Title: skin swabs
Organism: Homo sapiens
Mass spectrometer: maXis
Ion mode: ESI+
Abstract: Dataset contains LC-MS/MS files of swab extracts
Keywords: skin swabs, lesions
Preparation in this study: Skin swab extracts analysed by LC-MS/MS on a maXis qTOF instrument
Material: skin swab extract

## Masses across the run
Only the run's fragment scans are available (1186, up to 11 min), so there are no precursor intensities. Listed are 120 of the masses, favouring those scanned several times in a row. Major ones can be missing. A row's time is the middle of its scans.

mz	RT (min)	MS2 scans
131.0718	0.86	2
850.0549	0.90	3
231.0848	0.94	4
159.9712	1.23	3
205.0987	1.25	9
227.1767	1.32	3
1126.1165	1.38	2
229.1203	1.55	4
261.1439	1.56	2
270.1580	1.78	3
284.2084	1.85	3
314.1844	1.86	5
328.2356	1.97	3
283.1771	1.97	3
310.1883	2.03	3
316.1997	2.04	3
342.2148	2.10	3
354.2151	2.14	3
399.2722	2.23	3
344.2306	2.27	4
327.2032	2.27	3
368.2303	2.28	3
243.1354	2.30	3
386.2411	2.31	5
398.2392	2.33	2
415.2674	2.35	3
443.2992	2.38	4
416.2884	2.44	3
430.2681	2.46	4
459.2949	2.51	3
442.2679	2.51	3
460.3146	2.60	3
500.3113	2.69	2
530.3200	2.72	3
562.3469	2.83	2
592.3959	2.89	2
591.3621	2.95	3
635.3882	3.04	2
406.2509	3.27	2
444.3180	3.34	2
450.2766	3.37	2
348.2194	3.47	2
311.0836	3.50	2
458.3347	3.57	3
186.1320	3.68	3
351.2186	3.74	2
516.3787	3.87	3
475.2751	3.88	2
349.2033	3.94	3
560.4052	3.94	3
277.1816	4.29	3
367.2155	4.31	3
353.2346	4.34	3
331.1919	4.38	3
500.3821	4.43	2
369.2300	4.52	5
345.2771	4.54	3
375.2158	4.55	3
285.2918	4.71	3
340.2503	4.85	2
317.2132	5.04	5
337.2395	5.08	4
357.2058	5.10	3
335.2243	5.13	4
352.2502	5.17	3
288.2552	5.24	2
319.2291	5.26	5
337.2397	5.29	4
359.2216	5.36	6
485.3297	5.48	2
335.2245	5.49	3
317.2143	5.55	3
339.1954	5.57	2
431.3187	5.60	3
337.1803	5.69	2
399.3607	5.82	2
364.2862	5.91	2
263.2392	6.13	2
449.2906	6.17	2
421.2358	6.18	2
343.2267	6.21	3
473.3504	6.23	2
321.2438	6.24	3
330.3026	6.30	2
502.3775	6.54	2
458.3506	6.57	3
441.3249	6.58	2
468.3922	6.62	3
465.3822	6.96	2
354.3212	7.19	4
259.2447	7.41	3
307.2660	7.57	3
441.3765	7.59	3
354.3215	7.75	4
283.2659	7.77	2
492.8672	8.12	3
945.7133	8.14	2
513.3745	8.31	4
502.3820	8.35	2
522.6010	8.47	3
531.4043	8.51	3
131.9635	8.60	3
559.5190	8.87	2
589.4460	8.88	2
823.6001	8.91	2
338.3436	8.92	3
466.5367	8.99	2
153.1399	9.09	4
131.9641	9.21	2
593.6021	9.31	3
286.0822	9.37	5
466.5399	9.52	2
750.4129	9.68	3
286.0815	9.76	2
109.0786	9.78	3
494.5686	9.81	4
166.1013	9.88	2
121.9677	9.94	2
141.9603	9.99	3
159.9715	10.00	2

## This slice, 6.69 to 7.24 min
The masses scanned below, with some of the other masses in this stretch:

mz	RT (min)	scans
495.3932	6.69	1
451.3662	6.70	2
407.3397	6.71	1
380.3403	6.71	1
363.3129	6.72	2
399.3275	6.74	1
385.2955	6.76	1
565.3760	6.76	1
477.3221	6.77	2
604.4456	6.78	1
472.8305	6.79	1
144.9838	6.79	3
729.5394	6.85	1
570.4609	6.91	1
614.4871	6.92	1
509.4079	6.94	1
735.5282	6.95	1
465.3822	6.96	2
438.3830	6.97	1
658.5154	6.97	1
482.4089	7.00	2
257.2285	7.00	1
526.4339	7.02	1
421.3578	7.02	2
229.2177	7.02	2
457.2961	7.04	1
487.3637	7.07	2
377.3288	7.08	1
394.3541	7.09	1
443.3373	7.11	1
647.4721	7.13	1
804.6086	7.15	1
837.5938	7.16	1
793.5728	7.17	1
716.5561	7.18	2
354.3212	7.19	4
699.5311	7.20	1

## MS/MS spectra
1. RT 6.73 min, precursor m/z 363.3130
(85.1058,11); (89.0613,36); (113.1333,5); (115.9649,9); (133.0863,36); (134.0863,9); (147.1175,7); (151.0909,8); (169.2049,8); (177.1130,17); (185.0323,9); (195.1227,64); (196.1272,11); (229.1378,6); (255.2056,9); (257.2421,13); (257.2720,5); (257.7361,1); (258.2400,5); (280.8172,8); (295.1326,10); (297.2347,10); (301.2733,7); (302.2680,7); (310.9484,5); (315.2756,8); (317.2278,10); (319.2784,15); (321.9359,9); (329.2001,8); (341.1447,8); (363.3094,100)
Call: Fragments: 301.2733 C18H37O3+, 195.1227 C8H19O5+, 147.1175 C11H15+, 113.1333 C8H17+. [M+H]+ of C20H42O5; a weak lead is 3,6,9,12-Tetraoxatetracosan-1-ol, CCCCCCCCCCCCOCCOCCOCCOCCO or something close to it.

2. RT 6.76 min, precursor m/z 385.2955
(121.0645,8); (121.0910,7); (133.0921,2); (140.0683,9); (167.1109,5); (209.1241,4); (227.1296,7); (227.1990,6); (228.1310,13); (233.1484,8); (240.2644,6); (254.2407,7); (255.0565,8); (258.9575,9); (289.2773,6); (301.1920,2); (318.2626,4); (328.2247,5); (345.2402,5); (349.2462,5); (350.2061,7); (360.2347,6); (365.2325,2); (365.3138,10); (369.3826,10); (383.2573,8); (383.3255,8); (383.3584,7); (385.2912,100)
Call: Comes out with scan 1, and the two masses fit one molecule, C20H42O5, as [M+H]+ there and [M+Na]+ here. That would make the ion C20H42NaO5+.

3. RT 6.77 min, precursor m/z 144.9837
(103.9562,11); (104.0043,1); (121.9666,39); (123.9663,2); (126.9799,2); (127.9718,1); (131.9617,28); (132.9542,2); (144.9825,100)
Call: Tentative composition C5H2N2NaS+. A better scan would help confirm this.

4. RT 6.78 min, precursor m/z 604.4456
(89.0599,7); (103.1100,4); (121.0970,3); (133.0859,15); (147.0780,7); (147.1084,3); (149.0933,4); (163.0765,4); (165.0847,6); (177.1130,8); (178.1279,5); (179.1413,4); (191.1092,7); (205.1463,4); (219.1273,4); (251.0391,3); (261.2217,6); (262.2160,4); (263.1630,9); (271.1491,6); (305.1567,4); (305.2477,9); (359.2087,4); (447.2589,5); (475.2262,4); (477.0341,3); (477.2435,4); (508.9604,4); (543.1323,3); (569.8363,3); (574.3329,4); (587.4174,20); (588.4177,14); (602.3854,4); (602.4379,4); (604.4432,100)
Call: Losses from the precursor: NH3 to 587.4174. By mass alone: 103.1100 C6H15O+, 89.0599 C4H9O2+. Often a marker: 89.0599 (polyethylene glycol unit); isomers are possible. No confident formula. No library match.

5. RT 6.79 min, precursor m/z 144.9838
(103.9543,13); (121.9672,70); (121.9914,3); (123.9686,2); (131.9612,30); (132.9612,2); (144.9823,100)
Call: Probably not a sample metabolite as such: chromium adduct ion, CrC2H7NO3+.

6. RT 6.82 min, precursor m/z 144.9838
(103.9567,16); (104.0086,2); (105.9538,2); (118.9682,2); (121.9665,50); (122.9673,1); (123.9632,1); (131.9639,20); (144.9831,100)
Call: Tentative composition C5H2N2NaS+. A better scan would help confirm this.

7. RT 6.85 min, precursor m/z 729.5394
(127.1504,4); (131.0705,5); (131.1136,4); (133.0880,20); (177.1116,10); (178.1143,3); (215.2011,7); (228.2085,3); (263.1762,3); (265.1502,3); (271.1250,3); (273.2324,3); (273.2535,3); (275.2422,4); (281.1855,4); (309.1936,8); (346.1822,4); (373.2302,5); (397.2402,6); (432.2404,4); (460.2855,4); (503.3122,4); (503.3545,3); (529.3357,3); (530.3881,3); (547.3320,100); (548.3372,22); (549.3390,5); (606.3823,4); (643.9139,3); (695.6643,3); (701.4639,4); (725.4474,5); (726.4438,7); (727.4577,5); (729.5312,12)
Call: C37H77O13+; most likely C37H76O13 as [M+H]+. No structure assigned. A better scan would help confirm this.
Possible structures for C37H76O13 [M+H]+ (probability):
CCCCCCCCCCCC(C)OCCOCCOCCOCCOCCOCCOCCOCCOCCOCCOCCOCCO (in silico) (0.09)
CCCCCCCCCCCCCOCCOCCOCCOCCOCCOCCOCCOCCOCCOCCOCCOCCO (0.06)
CCCCCCCC(CCCCC)OCCOCCOCCOCCOCCOCCOCCOCCOCCOCCOCCOCCO (0.03)
none of these (0.82)

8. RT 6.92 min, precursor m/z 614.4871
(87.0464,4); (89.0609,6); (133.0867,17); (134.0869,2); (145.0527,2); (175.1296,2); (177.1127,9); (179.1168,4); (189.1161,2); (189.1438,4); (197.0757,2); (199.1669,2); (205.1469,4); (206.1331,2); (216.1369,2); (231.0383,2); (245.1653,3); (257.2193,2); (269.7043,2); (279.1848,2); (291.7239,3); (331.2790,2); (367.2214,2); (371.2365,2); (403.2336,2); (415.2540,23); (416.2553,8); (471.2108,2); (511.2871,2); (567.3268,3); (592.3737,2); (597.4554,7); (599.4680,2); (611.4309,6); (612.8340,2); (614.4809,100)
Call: Losses from the precursor: NH3 to 597.4554. Tentative composition C31H68NO10+. Another ion of the same compound would help confirm this.

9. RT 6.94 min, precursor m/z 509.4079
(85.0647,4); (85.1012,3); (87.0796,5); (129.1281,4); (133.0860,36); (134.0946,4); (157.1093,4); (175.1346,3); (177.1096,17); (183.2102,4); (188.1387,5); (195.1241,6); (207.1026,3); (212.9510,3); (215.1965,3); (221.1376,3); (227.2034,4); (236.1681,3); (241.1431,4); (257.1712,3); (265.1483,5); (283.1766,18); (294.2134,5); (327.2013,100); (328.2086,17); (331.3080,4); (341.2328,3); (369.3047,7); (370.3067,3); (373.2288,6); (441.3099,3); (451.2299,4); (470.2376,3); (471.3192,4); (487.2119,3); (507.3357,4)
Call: C27H57O8+; most likely C27H56O8 as [M+H]+. No structure assigned.
Possible structures for C27H56O8 [M+H]+ (probability):
CCCCC(CCCC)(CCCC)OCCOCCOCCOCCOCCOCCOCCO (0.10)
CCCCCCCCCCCC(C)OCCOCCOCCOCCOCCOCCOCCO (in silico) (0.08)
CCCCCCCC(CCCCC)OCCOCCOCCOCCOCCOCCOCCO (0.06)
none of these (0.76)

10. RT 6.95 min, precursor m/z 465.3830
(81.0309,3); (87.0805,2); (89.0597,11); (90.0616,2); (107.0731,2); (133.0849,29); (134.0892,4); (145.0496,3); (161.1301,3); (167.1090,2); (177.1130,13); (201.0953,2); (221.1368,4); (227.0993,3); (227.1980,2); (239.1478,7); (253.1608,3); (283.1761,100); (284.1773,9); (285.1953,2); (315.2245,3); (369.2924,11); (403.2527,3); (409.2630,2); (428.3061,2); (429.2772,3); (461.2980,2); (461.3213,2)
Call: Tentative composition C25H53O7+. A better scan would help confirm this.
Possible structures for C25H52O7 [M+H]+ (probability):
CCCCCCCCCCCCCOCCOCCOCCOCCOCCOCCO (0.07)
CCCCCCCCC(CCCC)OCCOCCOCCOCCOCCOCCO (0.03)
CCCCCCCC(CCCCC)OCCOCCOCCOCCOCCOCCO (0.03)
CCCCCCC(CCCCC)COCCOCCOCCOCCOCCOCCO (0.03)
CC(C)CCCCCCCCCCOCCOCCOCCOCCOCCOCCO (0.03)
none of these (0.81)

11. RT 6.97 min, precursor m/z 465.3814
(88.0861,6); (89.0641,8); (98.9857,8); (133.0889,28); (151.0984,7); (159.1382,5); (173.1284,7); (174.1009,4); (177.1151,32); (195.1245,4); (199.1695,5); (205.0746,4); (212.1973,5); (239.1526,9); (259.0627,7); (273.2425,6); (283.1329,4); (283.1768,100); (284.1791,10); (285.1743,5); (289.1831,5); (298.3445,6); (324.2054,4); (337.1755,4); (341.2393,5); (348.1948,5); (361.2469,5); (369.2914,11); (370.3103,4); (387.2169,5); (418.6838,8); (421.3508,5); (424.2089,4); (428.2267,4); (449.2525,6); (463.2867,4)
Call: Tentative composition C25H53O7+. A better scan would help confirm this.
Possible structures for C25H52O7 [M+H]+ (probability):
CCCCCCCCCCCCCOCCOCCOCCOCCOCCOCCO (0.07)
CCCCCCCCC(CCCC)OCCOCCOCCOCCOCCOCCO (0.03)
CCCCCCCC(CCCCC)OCCOCCOCCOCCOCCOCCO (0.03)
CCCCCCC(CCCCC)COCCOCCOCCOCCOCCOCCO (0.03)
CC(C)CCCCCCCCCCOCCOCCOCCOCCOCCOCCO (0.03)
none of these (0.81)

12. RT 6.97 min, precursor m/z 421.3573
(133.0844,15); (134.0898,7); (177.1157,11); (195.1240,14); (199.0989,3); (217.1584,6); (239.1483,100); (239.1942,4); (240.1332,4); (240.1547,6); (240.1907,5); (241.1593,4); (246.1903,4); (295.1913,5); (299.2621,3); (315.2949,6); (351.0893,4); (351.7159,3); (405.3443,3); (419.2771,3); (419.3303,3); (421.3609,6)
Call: C23H49O6+; most likely C23H48O6 as [M+H]+. No structure assigned. A better scan would help confirm this.
Possible structures for C23H48O6 [M+H]+ (probability):
2-[2-[2-[2-(2-tridecoxyethoxy)ethoxy]ethoxy]ethoxy]ethanol, CCCCCCCCCCCCCOCCOCCOCCOCCOCCO (0.27)
CCCCCCCCOCCOCCOCCOCCOCCOCCCCC (0.03)
CCCCCCCOCCOCCOCCOCCOCCOCCCCCC (0.03)
CCCCCCCC(CCCCC)OCCOCCOCCOCCOCCO (0.03)
none of these (0.64)

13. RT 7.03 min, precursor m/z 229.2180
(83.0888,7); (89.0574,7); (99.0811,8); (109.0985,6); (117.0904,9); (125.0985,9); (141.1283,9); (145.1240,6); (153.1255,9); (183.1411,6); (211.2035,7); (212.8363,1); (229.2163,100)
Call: Composition C14H29O2+; not identified further. A better scan would help confirm this.

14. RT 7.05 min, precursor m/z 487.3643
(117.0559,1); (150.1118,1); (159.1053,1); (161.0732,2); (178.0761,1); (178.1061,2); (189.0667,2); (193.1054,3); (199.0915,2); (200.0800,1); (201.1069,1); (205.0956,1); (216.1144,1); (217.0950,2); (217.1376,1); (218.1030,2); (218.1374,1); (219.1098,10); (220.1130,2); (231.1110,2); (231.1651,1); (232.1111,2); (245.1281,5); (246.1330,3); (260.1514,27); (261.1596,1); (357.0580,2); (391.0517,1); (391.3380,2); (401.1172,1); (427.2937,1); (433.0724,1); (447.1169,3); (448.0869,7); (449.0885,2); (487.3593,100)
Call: Tentative composition C25H52NaO7+. Another ion of the same compound would help confirm this.

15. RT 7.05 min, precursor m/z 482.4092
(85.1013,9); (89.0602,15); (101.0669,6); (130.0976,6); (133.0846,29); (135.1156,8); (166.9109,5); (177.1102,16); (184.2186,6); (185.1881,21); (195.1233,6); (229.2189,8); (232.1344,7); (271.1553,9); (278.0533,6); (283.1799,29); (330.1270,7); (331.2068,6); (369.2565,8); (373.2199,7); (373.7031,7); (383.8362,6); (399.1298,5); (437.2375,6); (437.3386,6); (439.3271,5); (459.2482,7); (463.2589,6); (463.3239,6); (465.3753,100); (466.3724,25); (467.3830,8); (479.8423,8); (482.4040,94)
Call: Composition C25H56NO7+; not identified further. A better scan would help confirm this.

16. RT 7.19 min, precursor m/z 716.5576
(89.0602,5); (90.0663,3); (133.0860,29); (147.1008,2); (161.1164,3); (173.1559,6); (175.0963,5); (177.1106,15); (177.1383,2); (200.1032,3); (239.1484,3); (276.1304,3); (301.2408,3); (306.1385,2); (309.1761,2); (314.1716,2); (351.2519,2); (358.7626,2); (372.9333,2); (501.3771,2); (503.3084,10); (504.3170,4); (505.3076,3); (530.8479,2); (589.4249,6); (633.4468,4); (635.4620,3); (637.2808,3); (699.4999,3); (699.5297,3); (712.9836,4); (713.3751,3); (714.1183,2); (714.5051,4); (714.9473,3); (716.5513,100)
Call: Losses from the precursor: NH3 to 699.5297. Tentative composition C36H78NO12+. A better scan would help confirm this.
Possible structures for C36H74O12 [M+NH4]+ (probability):
CCCCCCCCCCCCCCOCCOCCOCCOCCOCCOCCOCCOCCOCCOCCOCCO (0.13)
none of these (0.87)

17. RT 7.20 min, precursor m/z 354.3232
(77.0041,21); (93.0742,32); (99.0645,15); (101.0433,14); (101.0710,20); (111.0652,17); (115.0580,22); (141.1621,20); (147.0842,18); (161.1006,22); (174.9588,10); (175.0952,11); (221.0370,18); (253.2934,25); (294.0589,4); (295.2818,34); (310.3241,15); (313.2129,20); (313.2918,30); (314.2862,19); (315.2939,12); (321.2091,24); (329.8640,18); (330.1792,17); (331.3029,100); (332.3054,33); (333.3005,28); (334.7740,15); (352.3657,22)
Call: By mass alone: 141.1621 C10H21+, 101.0710 C4H9N2O+, 99.0645 C3H7N4+. No confident formula. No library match.

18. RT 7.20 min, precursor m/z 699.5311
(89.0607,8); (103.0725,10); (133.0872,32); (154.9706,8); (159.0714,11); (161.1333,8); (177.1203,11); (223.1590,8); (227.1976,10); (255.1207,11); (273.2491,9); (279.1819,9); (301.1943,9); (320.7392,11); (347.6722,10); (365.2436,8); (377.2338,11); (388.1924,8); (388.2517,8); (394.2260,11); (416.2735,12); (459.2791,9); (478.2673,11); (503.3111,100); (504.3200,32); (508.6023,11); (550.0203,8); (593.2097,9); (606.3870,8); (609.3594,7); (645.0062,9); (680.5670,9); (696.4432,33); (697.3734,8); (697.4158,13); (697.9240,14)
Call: Tentative composition C36H75O12+. Another ion of the same compound would help confirm this. Some main peaks are unassigned, so the spectrum may be mixed.

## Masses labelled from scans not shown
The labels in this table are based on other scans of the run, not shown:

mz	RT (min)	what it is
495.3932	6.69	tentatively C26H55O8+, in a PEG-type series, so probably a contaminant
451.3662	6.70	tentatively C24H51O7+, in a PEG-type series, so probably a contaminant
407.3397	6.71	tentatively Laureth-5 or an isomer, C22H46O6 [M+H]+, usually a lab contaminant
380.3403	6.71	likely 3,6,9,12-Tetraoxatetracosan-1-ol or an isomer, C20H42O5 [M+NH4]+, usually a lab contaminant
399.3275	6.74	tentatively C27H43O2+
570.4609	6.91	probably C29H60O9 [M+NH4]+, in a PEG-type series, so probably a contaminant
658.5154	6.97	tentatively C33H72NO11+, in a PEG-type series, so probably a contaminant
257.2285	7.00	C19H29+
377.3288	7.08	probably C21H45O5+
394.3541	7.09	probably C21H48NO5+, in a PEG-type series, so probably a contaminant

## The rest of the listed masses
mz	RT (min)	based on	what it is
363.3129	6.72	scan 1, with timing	probably [M+H]+ of the molecule that gives 380.3403 (likely 3,6,9,12-Tetraoxatetracosan-1-ol or an isomer), usually a lab contaminant
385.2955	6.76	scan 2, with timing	probably [M+Na]+ of the molecule that gives 380.3403 (likely 3,6,9,12-Tetraoxatetracosan-1-ol or an isomer), usually a lab contaminant
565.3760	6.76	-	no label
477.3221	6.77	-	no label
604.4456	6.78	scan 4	no label
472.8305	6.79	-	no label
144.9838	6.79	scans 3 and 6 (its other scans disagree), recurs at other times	tentatively C5H2N2NaS+ (perhaps background, or a peak's tail)
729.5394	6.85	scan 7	probably C37H76O13 [M+H]+
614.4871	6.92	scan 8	tentatively C31H68NO10+, in a PEG-type series, so probably a contaminant
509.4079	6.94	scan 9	probably C27H56O8 [M+H]+
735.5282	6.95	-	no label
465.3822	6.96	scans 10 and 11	tentatively C25H53O7+
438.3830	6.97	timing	probably [M+NH4]+ of the molecule that gives 421.3578 (C23H48O6)
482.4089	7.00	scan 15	probably C25H56NO7+, in a PEG-type series, so probably a contaminant
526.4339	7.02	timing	probably [M+NH4]+ of the molecule that gives 509.4079 (C27H56O8)
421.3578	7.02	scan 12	probably C23H48O6 [M+H]+
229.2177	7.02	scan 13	probably C14H29O2+
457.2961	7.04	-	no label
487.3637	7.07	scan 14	tentatively C25H52NaO7+
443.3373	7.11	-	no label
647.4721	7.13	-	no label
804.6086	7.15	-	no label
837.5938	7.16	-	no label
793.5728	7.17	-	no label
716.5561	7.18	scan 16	tentatively C36H78NO12+
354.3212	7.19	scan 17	no label
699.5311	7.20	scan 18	tentatively C36H75O12+ (the spectrum may be mixed)

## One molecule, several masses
- At 6.71 min, 3 masses probably come from one molecule, likely 3,6,9,12-Tetraoxatetracosan-1-ol or an isomer (C20H42O5), usually a lab contaminant: 380.3403 [M+NH4]+, 363.3129 [M+H]+ and 385.2955 [M+Na]+.
- At 6.94 min, 2 masses probably come from one molecule, C27H56O8: 509.4079 [M+H]+ and 526.4339 [M+NH4]+.
- At 7.02 min, 2 masses probably come from one molecule, C23H48O6: 421.3578 [M+H]+ and 438.3830 [M+NH4]+.